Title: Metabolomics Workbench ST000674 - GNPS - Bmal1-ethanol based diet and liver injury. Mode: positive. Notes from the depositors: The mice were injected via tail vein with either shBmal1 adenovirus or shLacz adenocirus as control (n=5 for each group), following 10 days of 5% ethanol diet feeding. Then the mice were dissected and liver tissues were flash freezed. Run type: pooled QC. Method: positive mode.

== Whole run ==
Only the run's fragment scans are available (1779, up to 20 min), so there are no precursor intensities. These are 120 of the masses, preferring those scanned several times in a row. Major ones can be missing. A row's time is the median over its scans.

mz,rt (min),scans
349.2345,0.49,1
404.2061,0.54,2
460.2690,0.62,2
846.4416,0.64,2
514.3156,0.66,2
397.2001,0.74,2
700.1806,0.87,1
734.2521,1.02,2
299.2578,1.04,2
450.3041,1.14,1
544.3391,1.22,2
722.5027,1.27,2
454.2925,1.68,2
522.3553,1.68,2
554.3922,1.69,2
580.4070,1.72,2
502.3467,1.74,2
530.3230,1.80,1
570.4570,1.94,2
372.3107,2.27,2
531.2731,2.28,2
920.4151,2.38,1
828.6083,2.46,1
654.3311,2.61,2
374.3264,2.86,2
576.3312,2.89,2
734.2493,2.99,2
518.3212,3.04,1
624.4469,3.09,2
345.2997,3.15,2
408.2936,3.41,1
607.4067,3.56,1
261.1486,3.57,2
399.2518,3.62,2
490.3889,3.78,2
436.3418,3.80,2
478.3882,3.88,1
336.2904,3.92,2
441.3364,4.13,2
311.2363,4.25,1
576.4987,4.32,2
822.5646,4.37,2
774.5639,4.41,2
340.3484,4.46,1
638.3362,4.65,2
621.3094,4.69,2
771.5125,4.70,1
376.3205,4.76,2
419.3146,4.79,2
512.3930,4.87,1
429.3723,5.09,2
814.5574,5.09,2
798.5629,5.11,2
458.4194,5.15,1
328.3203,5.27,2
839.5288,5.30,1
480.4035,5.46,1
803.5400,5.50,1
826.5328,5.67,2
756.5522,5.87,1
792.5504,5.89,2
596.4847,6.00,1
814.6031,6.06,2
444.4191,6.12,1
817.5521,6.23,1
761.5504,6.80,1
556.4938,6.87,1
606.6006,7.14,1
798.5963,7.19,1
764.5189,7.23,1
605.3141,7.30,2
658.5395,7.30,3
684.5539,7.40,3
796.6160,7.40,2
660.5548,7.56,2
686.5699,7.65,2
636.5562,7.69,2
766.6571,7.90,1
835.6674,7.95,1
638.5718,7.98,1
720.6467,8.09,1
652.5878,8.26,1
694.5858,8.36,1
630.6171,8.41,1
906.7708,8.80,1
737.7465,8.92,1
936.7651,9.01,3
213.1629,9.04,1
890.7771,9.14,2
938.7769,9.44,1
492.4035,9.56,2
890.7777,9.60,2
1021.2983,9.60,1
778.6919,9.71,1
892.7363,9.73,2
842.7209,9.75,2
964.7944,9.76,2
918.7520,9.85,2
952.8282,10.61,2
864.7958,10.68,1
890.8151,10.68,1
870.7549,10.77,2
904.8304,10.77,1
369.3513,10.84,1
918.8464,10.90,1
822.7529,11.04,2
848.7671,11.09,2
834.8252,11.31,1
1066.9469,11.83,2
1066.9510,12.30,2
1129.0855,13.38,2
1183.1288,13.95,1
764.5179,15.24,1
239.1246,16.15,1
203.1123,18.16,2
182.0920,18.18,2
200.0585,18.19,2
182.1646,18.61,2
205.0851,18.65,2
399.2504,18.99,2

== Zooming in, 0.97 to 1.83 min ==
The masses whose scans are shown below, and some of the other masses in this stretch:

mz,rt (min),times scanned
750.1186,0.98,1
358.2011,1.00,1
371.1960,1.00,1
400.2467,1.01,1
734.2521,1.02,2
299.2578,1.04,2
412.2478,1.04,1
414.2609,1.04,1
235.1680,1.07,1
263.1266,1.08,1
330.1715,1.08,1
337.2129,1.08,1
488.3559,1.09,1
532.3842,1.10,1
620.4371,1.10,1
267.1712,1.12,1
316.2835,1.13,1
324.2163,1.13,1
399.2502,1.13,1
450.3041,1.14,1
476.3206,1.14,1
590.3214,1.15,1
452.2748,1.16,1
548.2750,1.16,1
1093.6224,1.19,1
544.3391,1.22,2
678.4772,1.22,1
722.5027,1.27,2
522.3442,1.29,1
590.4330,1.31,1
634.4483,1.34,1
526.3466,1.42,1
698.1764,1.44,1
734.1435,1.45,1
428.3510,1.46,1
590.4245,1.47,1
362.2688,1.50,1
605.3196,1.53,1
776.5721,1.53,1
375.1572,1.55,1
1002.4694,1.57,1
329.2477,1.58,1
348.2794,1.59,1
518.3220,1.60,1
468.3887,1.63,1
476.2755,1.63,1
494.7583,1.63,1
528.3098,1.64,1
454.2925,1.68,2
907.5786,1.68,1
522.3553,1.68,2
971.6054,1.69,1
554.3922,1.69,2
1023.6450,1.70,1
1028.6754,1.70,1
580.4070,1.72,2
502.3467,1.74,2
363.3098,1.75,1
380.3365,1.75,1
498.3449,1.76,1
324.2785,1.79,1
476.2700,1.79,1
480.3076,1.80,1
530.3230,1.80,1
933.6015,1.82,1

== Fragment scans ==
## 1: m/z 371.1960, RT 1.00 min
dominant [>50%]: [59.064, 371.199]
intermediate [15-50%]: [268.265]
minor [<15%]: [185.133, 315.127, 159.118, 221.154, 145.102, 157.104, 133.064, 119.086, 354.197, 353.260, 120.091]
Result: Small ions: 159.118 C12H15+, 145.102 C11H13+.

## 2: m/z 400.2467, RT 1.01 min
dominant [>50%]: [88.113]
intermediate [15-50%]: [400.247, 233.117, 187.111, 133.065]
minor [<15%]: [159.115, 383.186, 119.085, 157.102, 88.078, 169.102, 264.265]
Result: Small ions: 157.102 C12H13+, 119.085 C9H11+.

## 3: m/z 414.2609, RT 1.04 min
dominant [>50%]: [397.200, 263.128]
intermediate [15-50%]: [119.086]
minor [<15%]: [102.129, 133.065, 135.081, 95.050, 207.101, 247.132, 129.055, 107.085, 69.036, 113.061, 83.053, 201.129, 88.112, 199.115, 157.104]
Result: Small ions: 119.086 C9H11+, 102.129 C6H16N+, 95.050 C6H7O+.

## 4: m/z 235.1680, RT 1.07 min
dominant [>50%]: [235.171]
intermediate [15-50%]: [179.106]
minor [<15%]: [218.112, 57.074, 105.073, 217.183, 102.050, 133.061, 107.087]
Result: Tentative composition C15H23O2+. This scan alone may not settle the call.

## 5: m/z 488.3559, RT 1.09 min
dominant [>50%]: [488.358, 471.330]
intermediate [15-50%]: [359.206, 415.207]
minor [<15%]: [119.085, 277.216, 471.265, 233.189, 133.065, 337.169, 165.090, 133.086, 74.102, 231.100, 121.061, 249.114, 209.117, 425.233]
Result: Tentatively CC(C)(C)CC(C)(C)c1ccc(OCCOCCOCCOCCOCCOCCO)cc1 (C26H46O7, [M+NH4]+). This scan alone may not settle the call. Estimated probability 0.61.
Peaks: 488.358 C26H50NO7+ precursor; 471.330 C26H47O7+ loss of NH3; 359.206 C18H31O7+; 249.114 C14H17O4+; 209.117 C12H17O3+; 165.090 C10H13O2+; 133.065 C9H9O+
Candidates for C26H46O7 [M+NH4]+, with the chance of each: CC(C)(C)CC(C)(C)c1ccc(OCCOCCOCCOCCOCCOCCO)cc1: 0.61; not listed: 0.39

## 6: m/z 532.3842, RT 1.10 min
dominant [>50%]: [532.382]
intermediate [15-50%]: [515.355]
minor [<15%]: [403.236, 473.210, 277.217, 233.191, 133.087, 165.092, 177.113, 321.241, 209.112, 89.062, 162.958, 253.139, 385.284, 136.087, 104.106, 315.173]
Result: Small ions: 165.092 C10H13O2+, 133.087 C6H13O3+.

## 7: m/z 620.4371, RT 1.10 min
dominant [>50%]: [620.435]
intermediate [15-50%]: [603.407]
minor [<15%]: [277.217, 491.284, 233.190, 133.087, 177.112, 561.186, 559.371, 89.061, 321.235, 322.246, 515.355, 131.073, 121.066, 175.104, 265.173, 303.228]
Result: Composition C32H62NO10+; not identified further.

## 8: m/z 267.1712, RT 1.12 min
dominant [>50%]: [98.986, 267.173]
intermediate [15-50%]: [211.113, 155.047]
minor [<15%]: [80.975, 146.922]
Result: Composition C12H28O4P+; not identified further. This scan alone may not settle the call.

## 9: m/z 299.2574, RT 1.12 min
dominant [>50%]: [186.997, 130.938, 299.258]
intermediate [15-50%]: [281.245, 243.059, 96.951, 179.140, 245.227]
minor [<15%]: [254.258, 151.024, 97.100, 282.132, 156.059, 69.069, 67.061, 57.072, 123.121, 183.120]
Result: Composition C18H35O3+; not identified further. This scan alone may not settle the call. Some main peaks are unassigned, so the spectrum may be mixed.

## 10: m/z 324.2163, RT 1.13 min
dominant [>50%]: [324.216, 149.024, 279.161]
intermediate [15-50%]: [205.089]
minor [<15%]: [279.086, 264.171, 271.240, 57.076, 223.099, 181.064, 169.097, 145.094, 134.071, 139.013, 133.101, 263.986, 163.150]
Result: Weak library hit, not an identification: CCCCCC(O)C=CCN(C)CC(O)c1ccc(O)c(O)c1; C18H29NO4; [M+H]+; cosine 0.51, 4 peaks. Ranked ion formulas (unconfirmed): C18H30NO4+ 0.34. Precursor loses C2H7N to 279.161.

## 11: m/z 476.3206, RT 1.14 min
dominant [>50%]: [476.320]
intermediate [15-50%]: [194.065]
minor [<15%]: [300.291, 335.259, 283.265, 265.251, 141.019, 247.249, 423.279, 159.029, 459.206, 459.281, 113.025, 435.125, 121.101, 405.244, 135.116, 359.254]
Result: Precursor loses C6H8O6 to 300.291. Small ions: 121.101 C9H13+.

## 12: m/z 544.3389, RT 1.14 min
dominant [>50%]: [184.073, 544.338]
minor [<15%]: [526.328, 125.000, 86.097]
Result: A weak lead: LPC 20:4, C28H50NO7P, [M+H]+. Estimated probability 0.52.
Peaks: 544.338 C28H51NO7P+ precursor; 526.328 C28H49NO6P+ loss of H2O; 184.073 C5H15NO4P+; 125.000 C2H6O4P+

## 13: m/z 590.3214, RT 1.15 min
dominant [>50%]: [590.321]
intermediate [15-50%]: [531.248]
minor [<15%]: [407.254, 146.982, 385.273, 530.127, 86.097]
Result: A weak lead: LPC 22:6, C30H50NO7P, [M+Na]+. Estimated probability 0.64.
Peaks: 590.321 C30H50NNaO7P+ precursor; 531.248 C27H41NaO7P+ loss of C3H9N; 146.982 C2H5NaO4P+

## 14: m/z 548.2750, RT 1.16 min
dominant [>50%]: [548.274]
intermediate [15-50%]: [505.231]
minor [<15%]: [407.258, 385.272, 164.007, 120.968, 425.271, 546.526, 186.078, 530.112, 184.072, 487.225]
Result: A weak lead: LPE 22:6, C27H44NO7P, [M+Na]+. Estimated probability 0.67.
Peaks: 548.274 C27H44NNaO7P+ precursor; 505.231 C25H39NaO7P+ loss of C2H5N

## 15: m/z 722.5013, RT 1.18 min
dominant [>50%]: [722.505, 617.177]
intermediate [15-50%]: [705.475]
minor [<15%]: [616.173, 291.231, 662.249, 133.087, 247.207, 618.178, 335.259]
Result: Ion C37H72NO12+, likely [M+NH4]+ of C37H68O12; structure open.

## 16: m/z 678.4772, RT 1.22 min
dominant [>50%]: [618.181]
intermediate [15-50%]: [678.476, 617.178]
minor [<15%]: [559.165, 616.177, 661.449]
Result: Tentative composition C35H68NO11+. Some main peaks are unassigned, so the spectrum may be mixed.

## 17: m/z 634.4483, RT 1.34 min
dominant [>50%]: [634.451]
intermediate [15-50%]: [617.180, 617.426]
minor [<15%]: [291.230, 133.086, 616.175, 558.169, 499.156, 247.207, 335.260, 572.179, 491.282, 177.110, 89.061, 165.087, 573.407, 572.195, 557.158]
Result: Composition C33H64NO10+; not identified further. This scan alone may not settle the call.

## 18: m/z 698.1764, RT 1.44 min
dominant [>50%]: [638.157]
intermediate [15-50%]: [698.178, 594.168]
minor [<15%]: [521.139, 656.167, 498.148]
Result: Ranked ion formulas (unconfirmed): C26H36NO21+ 0.16. Precursor loses C2H4O2 to 638.157.

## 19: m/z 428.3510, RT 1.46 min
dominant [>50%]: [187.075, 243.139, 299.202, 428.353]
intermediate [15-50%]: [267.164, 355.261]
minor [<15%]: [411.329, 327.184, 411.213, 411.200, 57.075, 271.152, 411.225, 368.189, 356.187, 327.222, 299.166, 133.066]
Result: Ranked ion formulas (unconfirmed): C28H46NO2+ 0.74. Top candidate: [M+H]+ of C28H45NO2. Assuming C28H46NO2+: fragments: 411.329 C28H43O2+, 299.202 C20H27O2+, 243.139 C16H19O2+, 187.075 C12H11O2+.

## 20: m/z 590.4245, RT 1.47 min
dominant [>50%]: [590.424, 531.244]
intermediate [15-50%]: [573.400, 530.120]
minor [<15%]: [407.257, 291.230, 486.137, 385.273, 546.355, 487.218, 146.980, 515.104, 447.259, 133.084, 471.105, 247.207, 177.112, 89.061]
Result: Tentative composition C31H60NO9+. This scan alone may not settle the call.

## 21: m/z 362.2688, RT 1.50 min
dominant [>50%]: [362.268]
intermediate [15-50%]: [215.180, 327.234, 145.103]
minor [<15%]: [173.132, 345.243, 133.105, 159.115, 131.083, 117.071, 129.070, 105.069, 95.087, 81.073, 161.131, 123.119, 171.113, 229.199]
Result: Composition C22H36NO3+; not identified further.

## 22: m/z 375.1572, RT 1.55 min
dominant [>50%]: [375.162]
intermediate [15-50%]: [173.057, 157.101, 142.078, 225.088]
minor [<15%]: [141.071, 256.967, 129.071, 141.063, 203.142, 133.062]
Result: Ranked ion formulas (unconfirmed): C16H27N2O6S+ 0.15. Small ions: 141.071 C11H9+, 129.071 C10H9+.

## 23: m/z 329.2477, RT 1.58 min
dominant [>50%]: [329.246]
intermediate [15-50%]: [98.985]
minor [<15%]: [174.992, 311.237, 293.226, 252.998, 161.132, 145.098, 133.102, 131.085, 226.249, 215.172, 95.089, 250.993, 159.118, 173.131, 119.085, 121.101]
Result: Composition C22H33O2+; not identified further.

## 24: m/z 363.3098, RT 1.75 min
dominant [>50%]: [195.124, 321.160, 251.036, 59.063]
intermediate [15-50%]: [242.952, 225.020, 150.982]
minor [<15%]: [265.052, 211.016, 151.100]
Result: Tentatively 3,6,9,12-Tetraoxatetracosan-1-ol, CCCCCCCCCCCCOCCOCCOCCOCCO or a related isomer (C20H42O5, [M+H]+).

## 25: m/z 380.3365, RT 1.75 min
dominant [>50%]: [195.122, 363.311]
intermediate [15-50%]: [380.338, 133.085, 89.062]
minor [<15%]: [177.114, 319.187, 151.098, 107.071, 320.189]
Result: Elutes with scan 24, and together they fit one molecule, C20H42O5, as [M+H]+ there and [M+NH4]+ here. Likely 3,6,9,12-Tetraoxatetracosan-1-ol, CCCCCCCCCCCCOCCOCCOCCOCCO or a close isomer (C20H42O5, [M+NH4]+). Estimated probability 0.79. Class: Organooxygen compounds.
Peaks: 380.338 C20H46NO5+ precursor; 363.311 C20H43O5+ loss of NH3; 195.122 C8H19O5+

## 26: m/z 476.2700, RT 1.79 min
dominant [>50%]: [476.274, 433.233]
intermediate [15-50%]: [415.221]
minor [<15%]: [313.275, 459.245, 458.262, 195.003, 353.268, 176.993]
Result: A weak lead: LPE 16:0, C21H44NO7P, [M+Na]+. Estimated probability 0.60.
Peaks: 476.274 C21H44NNaO7P+ precursor; 433.233 C19H39NaO7P+ loss of C2H5N; 415.221 C19H37NaO6P+ loss of C2H7NO; 313.275 C19H37O3+

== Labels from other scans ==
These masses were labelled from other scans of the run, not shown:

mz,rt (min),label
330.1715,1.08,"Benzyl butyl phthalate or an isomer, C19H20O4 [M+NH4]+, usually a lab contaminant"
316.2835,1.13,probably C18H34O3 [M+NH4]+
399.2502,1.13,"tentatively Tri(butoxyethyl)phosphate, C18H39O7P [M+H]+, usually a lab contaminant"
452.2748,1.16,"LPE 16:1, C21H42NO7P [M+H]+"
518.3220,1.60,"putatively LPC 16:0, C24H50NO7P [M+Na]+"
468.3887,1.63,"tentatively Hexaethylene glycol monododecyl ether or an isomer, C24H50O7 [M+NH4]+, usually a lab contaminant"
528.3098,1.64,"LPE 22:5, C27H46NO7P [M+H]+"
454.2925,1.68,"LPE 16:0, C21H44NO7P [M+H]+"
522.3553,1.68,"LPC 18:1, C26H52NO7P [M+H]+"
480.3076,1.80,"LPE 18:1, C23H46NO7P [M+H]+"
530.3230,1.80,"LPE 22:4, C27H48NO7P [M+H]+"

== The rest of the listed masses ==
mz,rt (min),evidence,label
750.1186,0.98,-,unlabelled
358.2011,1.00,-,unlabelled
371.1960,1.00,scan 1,unlabelled
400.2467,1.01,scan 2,unlabelled
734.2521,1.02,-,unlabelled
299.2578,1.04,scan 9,probably C18H35O3+ (the spectrum may be mixed)
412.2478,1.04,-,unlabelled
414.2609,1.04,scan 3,unlabelled
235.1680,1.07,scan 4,tentatively C15H23O2+
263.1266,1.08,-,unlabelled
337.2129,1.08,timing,probably [M+K]+ of the molecule that gives 316.2835 (C18H34O3)
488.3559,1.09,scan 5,"tentatively CC(C)(C)CC(C)(C)c1ccc(OCCOCCOCCOCCOCCOCCO)cc1, C26H46O7 [M+NH4]+, usually a lab contaminant"
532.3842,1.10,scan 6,unlabelled
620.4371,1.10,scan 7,probably C32H62NO10+
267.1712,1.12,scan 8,probably C12H28O4P+
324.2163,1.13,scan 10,unlabelled
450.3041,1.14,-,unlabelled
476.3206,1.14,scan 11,unlabelled
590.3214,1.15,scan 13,"tentatively LPC 22:6, C30H50NO7P [M+Na]+"
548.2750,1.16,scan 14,"tentatively LPE 22:6, C27H44NO7P [M+Na]+"
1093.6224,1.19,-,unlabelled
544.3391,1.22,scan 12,"tentatively LPC 20:4, C28H50NO7P [M+H]+"
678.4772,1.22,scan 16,tentatively C35H68NO11+ (the spectrum may be mixed)
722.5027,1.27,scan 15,probably C37H68O12 [M+NH4]+
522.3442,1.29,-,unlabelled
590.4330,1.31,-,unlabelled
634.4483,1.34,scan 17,probably C33H64NO10+
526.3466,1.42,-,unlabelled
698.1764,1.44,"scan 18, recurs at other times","unlabelled (perhaps background, or a peak's tail)"
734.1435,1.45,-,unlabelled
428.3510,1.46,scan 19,unlabelled
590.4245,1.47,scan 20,tentatively C31H60NO9+
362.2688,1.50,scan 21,probably C22H36NO3+
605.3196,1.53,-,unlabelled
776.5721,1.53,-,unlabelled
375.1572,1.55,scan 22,unlabelled
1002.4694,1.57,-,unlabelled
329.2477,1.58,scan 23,probably C22H33O2+
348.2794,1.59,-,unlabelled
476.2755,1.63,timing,probably [M+Na]+ of the molecule that gives 454.2925 (LPE 16:0)
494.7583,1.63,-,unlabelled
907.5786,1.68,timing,probably [2M+H]+ of the molecule that gives 454.2925 (LPE 16:0)
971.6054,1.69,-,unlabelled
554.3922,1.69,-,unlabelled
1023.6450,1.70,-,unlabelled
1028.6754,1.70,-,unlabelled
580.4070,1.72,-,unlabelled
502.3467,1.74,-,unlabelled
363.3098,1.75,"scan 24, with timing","probably [M+H]+ of the molecule that gives 380.3365 (likely 3,6,9,12-Tetraoxatetracosan-1-ol or an isomer), usually a lab contaminant"
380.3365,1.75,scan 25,"likely 3,6,9,12-Tetraoxatetracosan-1-ol or an isomer, C20H42O5 [M+NH4]+, usually a lab contaminant"
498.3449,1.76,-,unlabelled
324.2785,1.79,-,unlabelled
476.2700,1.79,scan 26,"tentatively LPE 16:0, C21H44NO7P [M+Na]+"
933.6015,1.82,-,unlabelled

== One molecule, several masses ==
- At 1.13 min, 2 masses probably come from one molecule, C18H34O3: 316.2835 [M+NH4]+ and 337.2129 [M+K]+.
- At 1.68 min, 3 masses probably come from one molecule, LPE 16:0 (C21H44NO7P): 454.2925 [M+H]+, 476.2755 [M+Na]+ and 907.5786 [2M+H]+.
- At 1.75 min, 2 masses probably come from one molecule, likely 3,6,9,12-Tetraoxatetracosan-1-ol or an isomer (C20H42O5), usually a lab contaminant: 380.3365 [M+NH4]+ and 363.3098 [M+H]+.